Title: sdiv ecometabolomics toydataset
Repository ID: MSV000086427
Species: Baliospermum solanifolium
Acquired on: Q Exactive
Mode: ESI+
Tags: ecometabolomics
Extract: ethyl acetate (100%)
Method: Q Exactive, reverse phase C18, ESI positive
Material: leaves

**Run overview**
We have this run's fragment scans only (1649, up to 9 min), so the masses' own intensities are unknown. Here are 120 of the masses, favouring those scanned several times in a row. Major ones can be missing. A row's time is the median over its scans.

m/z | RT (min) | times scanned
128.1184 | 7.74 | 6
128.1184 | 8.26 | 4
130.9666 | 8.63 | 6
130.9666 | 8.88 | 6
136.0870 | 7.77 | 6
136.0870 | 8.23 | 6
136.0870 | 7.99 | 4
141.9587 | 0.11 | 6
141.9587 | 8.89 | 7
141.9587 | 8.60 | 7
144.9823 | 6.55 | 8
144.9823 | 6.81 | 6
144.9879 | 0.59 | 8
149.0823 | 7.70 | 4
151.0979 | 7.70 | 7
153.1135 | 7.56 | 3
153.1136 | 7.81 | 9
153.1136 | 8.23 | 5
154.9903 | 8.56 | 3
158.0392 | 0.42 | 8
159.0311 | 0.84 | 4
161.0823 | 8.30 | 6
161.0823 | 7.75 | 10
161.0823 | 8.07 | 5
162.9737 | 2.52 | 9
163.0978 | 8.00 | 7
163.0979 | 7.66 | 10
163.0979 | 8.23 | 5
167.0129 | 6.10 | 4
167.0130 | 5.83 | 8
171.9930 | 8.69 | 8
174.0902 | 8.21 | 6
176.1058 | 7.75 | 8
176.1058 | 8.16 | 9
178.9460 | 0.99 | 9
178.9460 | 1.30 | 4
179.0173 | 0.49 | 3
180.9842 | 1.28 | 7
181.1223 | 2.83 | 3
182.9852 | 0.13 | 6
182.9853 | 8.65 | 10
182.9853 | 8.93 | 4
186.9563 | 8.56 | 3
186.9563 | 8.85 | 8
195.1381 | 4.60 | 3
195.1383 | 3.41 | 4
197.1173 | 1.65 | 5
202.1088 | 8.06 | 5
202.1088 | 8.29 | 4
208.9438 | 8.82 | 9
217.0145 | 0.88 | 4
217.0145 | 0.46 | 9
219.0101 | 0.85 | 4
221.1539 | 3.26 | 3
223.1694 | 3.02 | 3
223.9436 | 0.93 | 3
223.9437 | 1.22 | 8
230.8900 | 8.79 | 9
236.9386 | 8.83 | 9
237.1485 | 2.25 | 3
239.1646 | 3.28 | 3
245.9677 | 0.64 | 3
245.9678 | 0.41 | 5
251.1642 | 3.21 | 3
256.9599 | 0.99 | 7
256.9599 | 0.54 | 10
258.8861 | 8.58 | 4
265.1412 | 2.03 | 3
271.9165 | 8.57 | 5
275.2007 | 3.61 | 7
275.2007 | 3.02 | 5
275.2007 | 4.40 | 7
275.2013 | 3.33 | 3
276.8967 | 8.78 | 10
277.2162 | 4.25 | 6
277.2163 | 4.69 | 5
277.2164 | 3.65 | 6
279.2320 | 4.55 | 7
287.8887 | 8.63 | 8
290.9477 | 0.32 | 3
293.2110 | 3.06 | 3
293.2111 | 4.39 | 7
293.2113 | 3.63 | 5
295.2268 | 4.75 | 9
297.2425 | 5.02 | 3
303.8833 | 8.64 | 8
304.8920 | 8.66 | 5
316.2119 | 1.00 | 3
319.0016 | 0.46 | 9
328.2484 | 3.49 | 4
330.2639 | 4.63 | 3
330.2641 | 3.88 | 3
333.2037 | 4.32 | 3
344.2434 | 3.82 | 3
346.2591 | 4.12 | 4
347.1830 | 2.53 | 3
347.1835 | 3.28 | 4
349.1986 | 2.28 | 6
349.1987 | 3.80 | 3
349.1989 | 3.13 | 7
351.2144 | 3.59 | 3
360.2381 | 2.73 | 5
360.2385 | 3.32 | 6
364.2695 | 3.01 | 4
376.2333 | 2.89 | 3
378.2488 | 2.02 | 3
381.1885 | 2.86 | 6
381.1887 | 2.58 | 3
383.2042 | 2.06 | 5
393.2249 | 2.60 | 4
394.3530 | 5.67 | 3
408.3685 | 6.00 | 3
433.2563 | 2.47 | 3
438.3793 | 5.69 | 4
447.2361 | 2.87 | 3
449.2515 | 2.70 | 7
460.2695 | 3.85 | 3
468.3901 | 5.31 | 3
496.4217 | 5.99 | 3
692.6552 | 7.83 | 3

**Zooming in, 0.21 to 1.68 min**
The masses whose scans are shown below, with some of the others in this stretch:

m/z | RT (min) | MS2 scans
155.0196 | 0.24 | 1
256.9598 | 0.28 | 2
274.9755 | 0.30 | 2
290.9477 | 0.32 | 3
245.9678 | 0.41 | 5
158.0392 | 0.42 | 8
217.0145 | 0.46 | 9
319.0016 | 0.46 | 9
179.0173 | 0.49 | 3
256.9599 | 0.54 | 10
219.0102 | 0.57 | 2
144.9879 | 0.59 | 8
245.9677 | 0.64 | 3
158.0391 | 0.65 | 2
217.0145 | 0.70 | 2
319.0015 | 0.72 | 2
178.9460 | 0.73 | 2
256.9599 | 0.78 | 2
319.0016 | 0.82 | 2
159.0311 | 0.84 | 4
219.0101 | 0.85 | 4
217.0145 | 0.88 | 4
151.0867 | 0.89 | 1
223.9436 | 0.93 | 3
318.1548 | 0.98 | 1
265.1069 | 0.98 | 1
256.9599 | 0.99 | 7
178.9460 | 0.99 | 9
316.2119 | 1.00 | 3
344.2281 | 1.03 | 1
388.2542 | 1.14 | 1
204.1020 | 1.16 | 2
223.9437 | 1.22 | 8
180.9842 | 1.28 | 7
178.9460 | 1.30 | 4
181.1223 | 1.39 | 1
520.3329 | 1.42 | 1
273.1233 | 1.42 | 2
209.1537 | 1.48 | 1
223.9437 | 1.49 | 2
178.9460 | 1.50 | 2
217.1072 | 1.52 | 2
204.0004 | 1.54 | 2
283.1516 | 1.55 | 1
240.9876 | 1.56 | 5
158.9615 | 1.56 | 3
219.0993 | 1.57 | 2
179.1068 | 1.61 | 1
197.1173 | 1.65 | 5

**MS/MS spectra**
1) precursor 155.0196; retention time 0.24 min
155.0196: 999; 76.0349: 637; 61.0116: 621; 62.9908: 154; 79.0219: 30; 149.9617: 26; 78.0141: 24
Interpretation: Best ion formula, uncertain: C4H11O2S2+. Class: Sulfonyls.
Assigned peaks: 61.0116 C2H5S+ | 62.9908 CH3OS+ | 79.0219 C2H7OS+ | 155.0196 precursor

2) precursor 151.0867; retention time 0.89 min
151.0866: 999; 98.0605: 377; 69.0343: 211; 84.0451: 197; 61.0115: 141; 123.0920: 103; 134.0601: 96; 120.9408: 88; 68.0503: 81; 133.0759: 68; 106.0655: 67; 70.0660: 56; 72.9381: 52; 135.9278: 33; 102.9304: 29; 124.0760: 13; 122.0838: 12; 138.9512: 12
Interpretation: The ion is C8H11N2O+.
Assigned peaks: 68.0503 C4H6N+ | 69.0343 C4H5O+ | 70.0660 C4H8N+ | 84.0451 C4H6NO+ | 98.0605 C5H8NO+ | 106.0655 C7H8N+ | 123.0920 C7H11N2+ | 133.0759 C8H9N2+ | 134.0601 C8H8NO+ | 151.0866 precursor

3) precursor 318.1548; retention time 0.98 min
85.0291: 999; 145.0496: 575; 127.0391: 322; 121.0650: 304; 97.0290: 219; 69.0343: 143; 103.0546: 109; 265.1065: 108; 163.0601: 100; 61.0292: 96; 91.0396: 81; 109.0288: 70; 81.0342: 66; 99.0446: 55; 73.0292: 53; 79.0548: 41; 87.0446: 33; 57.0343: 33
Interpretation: Tentatively Salidroside, OCC1OC(OCCc2ccc(O)cc2)C(O)C(O)C1O or a related isomer (C14H20O7, [M+NH4]+). Class: Organooxygen compounds.
Assigned peaks: 61.0292 C2H5O2+ | 69.0343 C4H5O+ | 73.0292 C3H5O2+ | 79.0548 C6H7+ | 81.0342 C5H5O+ | 85.0291 C4H5O2+ | 91.0396 C3H7O3+ | 97.0290 C5H5O2+ | 99.0446 C5H7O2+ | 103.0546 C8H7+ | 109.0288 C6H5O2+ | 121.0650 C8H9O+ | 127.0391 C6H7O3+ | 145.0496 C6H9O4+ | 163.0601 C6H11O5+

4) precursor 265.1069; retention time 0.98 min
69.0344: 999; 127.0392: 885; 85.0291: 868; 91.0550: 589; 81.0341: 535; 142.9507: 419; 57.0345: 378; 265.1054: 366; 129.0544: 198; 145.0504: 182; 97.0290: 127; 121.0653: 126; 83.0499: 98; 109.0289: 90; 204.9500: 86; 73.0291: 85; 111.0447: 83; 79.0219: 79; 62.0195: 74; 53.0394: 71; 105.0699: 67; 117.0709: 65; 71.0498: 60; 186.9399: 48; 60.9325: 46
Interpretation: Elutes with scan 3, and the two masses fit one molecule, C14H20O7, as [M+NH4]+ there and [M+H-2H2O]+ here. That would make the ion C14H17O5+.
Assigned peaks: 53.0394 C4H5+ | 57.0345 C3H5O+ | 69.0344 C4H5O+ | 71.0498 C4H7O+ | 73.0291 C3H5O2+ | 81.0341 C5H5O+ | 83.0499 C5H7O+ | 85.0291 C4H5O2+ | 91.0550 C7H7+ | 97.0290 C5H5O2+ | 105.0699 C8H9+ | 109.0289 C6H5O2+ | 111.0447 C6H7O2+ | 117.0709 C9H9+ | 121.0653 C8H9O+ | 127.0392 C6H7O3+ | 129.0544 C6H9O3+ | 145.0504 C6H9O4+ | 265.1054 precursor
Candidates, with the chance of each: Methyl 2,3-anhydro-4,6-O-benzylidenehexopyranoside, COC1OC2COC(c3ccccc3)OC2C2OC12 as [M+H]+ 0.38 | OCC1OC2OCC(c3ccccc3)OC2C(O)C1O as [M+H-H2O]+ 0.10 | OC1OC2COCC(c3ccccc3)OC2C(O)C1O as [M+H-H2O]+ 0.05 | OC1OC2COC(Cc3ccccc3)OC2C(O)C1O as [M+H-H2O]+ (in silico) 0.04 | other 0.43

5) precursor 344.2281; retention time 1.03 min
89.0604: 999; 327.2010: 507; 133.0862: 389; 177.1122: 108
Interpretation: [M+NH4]+ of C14H30O8: heptaethylene glycol, OCCOCCOCCOCCOCCOCCOCCO. Class: Organooxygen compounds.
Assigned peaks: 89.0604 C4H9O2+ from *CCOCCO | 133.0862 C6H13O3+ from *CCOCCOCCO | 177.1122 C8H17O4+ from *CCOCCOCCOCCO
Candidates for C14H30O8 [M+NH4]+, with the chance of each: heptaethylene glycol, OCCOCCOCCOCCOCCOCCOCCO 0.95 | other 0.05

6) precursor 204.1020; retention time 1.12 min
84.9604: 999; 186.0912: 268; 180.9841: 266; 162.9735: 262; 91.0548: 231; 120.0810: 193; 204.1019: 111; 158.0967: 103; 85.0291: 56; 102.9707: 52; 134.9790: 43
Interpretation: Likely formula C12H13NO2 ([M+H]+, ion C12H14NO2+). Much of the strong signal is not assigned to this ion.

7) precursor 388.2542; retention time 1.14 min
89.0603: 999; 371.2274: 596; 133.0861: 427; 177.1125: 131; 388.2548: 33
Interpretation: [M+NH4]+ of C16H34O9: Octaethylene glycol, OCCOCCOCCOCCOCCOCCOCCOCCO. Class: Organooxygen compounds.
Assigned peaks: 89.0603 C4H9O2+ from *CCOCCO | 133.0861 C6H13O3+ from *CCOCCOCCO | 177.1125 C8H17O4+ from *CCOCCOCCOCCO | 388.2548 precursor
Candidates for C16H34O9 [M+NH4]+, with the chance of each: Octaethylene glycol, OCCOCCOCCOCCOCCOCCOCCOCCO 0.92 | other 0.08

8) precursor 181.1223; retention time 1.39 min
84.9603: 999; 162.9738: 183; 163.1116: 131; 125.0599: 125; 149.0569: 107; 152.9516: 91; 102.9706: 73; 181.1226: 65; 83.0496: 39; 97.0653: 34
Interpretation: Best ion formula, uncertain: C11H17O2+. The call may need more than this one scan. Much of the strong signal is not assigned to this ion.

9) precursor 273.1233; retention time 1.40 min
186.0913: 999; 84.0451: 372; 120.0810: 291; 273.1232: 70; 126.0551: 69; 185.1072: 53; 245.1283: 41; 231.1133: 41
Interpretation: Likely formula C15H16N2O3 ([M+H]+, ion C15H17N2O3+). A better scan would help confirm this.
Assigned peaks: 84.0451 C4H6NO+ | 120.0810 C8H10N+ | 126.0551 C6H8NO2+ | 185.1072 C12H13N2+ | 186.0913 C12H12NO+ | 231.1133 C13H15N2O2+ | 245.1283 C14H17N2O2+ | 273.1232 precursor
Candidates for C15H16N2O3 [M+H]+, with the chance of each: COc1ccc(C(O)CNC(=O)c2cccnc2)cc1 0.43 | other 0.57

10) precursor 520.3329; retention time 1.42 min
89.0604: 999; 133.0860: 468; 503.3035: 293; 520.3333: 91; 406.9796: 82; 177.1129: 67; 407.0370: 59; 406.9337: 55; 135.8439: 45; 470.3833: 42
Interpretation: [M+NH4]+ of C22H46O12: undecaethylene glycol, OCCOCCOCCOCCOCCOCCOCCOCCOCCOCCOCCO. Class: Organooxygen compounds.
Assigned peaks: 89.0604 C4H9O2+ from *CCOCCO | 133.0860 C6H13O3+ from *CCOCCOCCO | 177.1129 C8H17O4+ from *CCOCCOCCOCCO | 520.3333 precursor
Candidates for C22H46O12 [M+NH4]+, with the chance of each: undecaethylene glycol, OCCOCCOCCOCCOCCOCCOCCOCCOCCOCCOCCO 0.93 | other 0.07

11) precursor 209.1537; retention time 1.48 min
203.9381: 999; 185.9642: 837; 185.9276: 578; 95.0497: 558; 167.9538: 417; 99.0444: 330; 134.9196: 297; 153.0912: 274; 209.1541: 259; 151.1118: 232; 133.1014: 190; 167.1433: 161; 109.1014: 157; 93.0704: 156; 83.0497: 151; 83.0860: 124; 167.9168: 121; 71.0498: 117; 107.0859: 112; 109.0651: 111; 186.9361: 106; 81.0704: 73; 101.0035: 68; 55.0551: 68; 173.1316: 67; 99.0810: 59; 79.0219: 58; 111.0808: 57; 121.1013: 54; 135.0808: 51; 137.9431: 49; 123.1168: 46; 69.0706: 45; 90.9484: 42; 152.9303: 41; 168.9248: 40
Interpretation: Best ion formula, uncertain: C13H21O2+.

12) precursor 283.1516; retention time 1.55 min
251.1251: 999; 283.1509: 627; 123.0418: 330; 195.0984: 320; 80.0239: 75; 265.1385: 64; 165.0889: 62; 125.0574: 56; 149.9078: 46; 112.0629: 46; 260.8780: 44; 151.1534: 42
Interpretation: The ion is C13H24NaO5+.
Assigned peaks: 123.0418 C5H8NaO2+ | 125.0574 C5H10NaO2+ | 165.0889 C8H14NaO2+ | 251.1251 C12H20NaO4+ | 283.1509 precursor

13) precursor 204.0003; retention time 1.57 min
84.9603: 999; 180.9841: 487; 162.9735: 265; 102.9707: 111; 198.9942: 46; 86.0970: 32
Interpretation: Likely inorganic or metal-containing ion.

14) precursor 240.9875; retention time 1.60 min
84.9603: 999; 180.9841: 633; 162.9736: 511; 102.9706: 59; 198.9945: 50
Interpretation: Likely inorganic or metal-containing ion.

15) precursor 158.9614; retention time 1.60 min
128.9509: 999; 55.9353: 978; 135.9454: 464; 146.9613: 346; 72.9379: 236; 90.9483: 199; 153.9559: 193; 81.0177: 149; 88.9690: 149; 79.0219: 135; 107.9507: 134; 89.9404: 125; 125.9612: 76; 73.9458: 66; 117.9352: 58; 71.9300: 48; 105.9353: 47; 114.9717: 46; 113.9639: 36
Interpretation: Likely salt cluster ion.

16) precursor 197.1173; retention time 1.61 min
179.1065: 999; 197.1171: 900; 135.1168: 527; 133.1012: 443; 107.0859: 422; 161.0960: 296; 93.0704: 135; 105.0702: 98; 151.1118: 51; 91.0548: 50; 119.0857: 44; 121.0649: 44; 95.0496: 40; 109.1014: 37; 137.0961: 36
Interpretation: Level 2: Loliolide | C11H16O3 | [M+H]+ | CC1(C)CC(O)CC2(C)OC(=O)C=C12. Class: Organoheterocyclic compounds > Benzofurans.
Assigned peaks: 91.0548 C7H7+ | 93.0704 C7H9+ | 95.0496 C6H7O+ | 105.0702 C8H9+ | 107.0859 C8H11+ | 109.1014 C8H13+ | 119.0857 C9H11+ | 121.0649 C8H9O+ | 133.1012 C10H13+ | 135.1168 C10H15+ | 137.0961 C9H13O+ | 151.1118 C10H15O+ | 161.0960 C11H13O+ | 179.1065 C11H15O2+ | 197.1171 precursor

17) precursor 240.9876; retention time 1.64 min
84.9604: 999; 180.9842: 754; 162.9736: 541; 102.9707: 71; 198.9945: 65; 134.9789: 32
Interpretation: Likely inorganic or metal-containing ion.

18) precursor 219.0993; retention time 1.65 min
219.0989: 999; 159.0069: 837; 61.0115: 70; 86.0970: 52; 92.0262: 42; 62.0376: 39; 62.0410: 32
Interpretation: Appears at about the same time as scan 16, and the two masses fit one molecule, C11H16O3, as [M+H]+ there and [M+Na]+ here. That would make the ion C11H16NaO3+.

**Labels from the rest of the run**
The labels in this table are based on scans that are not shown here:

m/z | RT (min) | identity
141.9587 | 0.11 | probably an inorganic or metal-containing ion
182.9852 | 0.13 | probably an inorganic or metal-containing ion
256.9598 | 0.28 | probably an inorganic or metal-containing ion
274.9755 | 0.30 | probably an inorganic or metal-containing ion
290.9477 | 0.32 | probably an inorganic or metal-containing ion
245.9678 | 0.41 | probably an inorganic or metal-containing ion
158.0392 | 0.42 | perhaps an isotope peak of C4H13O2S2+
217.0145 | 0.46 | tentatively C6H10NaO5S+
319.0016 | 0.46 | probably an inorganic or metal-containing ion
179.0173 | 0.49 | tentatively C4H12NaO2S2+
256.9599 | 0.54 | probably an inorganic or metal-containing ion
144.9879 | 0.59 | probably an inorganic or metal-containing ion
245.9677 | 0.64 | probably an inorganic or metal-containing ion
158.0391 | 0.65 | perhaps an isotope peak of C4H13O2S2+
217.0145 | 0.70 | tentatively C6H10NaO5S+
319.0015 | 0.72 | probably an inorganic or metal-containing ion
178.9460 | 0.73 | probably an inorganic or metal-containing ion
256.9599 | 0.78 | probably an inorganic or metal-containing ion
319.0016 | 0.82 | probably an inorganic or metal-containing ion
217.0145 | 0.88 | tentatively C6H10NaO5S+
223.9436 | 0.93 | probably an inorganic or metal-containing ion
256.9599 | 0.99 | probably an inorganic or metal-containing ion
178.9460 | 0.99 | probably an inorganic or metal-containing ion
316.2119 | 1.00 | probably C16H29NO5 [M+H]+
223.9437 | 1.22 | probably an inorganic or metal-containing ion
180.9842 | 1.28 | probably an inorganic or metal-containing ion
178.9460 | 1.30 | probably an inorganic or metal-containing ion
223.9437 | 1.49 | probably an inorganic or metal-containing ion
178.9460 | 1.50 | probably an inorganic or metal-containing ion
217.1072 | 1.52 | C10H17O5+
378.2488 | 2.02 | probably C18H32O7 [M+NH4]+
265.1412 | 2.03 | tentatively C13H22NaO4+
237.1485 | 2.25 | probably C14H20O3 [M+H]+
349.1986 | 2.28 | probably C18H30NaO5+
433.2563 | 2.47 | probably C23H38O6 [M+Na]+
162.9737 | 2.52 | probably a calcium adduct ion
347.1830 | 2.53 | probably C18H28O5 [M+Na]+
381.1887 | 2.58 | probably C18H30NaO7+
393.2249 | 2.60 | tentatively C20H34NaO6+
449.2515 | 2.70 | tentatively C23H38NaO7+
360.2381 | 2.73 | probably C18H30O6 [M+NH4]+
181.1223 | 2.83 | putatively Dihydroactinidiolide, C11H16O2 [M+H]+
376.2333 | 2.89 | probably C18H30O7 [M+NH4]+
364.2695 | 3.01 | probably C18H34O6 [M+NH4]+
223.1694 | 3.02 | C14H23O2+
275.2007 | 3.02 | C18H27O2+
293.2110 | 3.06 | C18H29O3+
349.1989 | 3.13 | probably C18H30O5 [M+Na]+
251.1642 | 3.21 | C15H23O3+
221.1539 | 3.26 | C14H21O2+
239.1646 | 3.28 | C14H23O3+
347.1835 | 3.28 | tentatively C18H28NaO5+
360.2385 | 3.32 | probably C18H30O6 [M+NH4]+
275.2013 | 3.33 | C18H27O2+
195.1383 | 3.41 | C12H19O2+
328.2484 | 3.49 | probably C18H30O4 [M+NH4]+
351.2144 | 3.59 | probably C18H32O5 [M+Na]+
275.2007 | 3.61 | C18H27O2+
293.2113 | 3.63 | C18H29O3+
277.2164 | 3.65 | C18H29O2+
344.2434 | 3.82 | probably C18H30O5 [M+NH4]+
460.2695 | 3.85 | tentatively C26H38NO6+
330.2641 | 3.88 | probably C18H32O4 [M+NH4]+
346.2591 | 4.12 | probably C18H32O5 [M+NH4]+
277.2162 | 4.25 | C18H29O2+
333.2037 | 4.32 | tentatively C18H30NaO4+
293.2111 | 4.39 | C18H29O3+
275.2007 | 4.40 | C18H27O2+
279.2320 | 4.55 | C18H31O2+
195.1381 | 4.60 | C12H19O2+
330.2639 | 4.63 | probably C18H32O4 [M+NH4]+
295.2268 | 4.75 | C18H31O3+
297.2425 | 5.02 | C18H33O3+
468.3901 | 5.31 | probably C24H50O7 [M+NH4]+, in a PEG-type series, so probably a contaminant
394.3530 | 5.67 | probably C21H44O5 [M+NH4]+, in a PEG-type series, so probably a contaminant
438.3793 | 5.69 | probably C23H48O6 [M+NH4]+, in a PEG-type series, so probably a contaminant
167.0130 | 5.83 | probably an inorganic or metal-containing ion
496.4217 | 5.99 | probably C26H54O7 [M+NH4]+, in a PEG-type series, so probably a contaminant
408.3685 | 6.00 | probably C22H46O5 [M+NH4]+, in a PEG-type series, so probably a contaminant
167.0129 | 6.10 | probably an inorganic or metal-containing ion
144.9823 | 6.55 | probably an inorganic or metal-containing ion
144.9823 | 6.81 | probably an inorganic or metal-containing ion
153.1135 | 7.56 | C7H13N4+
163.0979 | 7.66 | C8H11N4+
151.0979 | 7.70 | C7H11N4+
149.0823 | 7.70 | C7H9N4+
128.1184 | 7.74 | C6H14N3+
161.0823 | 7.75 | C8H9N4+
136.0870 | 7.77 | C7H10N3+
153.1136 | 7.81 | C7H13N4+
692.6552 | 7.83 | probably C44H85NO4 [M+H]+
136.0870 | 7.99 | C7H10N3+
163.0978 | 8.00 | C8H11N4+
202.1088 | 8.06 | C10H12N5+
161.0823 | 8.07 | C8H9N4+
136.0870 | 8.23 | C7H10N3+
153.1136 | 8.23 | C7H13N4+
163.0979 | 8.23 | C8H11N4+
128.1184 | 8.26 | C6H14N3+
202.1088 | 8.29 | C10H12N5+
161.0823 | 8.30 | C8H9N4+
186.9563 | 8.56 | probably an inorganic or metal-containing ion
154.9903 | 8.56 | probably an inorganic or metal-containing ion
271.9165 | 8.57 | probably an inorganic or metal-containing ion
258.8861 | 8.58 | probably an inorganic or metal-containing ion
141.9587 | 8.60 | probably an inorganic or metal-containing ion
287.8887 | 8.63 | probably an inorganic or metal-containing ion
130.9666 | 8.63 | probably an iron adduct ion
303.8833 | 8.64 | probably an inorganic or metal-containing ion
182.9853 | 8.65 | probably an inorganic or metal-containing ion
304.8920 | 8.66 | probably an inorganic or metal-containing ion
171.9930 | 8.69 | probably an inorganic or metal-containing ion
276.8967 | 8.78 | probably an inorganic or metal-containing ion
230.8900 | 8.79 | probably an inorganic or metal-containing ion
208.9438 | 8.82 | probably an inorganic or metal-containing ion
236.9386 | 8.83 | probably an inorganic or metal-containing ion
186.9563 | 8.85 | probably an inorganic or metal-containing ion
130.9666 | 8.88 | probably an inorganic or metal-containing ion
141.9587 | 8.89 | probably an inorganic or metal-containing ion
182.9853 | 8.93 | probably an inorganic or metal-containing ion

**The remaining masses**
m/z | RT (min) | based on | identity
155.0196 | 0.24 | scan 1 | tentatively C4H11O2S2+
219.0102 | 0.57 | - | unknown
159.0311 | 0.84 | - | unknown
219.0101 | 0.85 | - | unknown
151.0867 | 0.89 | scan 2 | C8H11N2O+
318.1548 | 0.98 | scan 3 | tentatively Salidroside or an isomer, C14H20O7 [M+NH4]+
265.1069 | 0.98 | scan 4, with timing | probably [M+H-2H2O]+ of the molecule that gives 318.1548 (tentatively Salidroside or an isomer)
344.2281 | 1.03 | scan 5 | heptaethylene glycol, C14H30O8 [M+NH4]+, usually a lab contaminant
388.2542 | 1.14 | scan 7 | Octaethylene glycol, C16H34O9 [M+NH4]+, usually a lab contaminant
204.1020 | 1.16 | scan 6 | probably C12H13NO2 [M+H]+ (the spectrum may be mixed)
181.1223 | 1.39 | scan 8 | tentatively C11H17O2+ (the spectrum may be mixed)
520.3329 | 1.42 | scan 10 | undecaethylene glycol, C22H46O12 [M+NH4]+, usually a lab contaminant
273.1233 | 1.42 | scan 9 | probably C15H16N2O3 [M+H]+
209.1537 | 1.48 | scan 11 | tentatively C13H21O2+
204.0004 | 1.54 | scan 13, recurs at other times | probably an inorganic or metal-containing ion (perhaps background, or a peak's tail)
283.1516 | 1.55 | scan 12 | C13H24NaO5+
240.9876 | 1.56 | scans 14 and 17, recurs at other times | probably an inorganic or metal-containing ion (perhaps background, or a peak's tail)
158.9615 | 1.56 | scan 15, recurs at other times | probably a salt cluster ion (perhaps background, or a peak's tail)
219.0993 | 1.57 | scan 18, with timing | probably [M+Na]+ of the molecule that gives 197.1173 (putatively Loliolide)
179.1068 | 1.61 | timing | probably [M+H-H2O]+ of the molecule that gives 197.1173 (putatively Loliolide)
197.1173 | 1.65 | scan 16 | putatively Loliolide, C11H16O3 [M+H]+
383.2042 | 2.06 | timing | probably [M+Na]+ of the molecule that gives 378.2488 (C18H32O7)
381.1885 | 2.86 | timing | probably [M+Na]+ of the molecule that gives 376.2333 (C18H30O7)
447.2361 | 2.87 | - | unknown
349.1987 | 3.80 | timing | probably [M+Na]+ of the molecule that gives 344.2434 (C18H30O5)
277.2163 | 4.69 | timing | probably [M+H-2H2O]+ of the molecule that gives 330.2639 (C18H32O4)
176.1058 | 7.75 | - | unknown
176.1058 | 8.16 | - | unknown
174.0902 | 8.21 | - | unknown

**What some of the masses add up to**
- At 0.98 min, 2 masses probably come from one molecule, tentatively Salidroside or an isomer (C14H20O7): 318.1548 [M+NH4]+ and 265.1069 [M+H-2H2O]+.
- At 1.65 min, 3 masses probably come from one molecule, putatively Loliolide (C11H16O3): 197.1173 [M+H]+, 219.0993 [M+Na]+ and 179.1068 [M+H-H2O]+.
- At 2.02 min, 2 masses probably come from one molecule, C18H32O7: 378.2488 [M+NH4]+ and 383.2042 [M+Na]+.
- At 2.89 min, 2 masses probably come from one molecule, C18H30O7: 376.2333 [M+NH4]+ and 381.1885 [M+Na]+.
- At 3.82 min, 2 masses probably come from one molecule, C18H30O5: 344.2434 [M+NH4]+ and 349.1987 [M+Na]+.
- At 4.63 min, 2 masses probably come from one molecule, C18H32O4: 330.2639 [M+NH4]+ and 277.2163 [M+H-2H2O]+.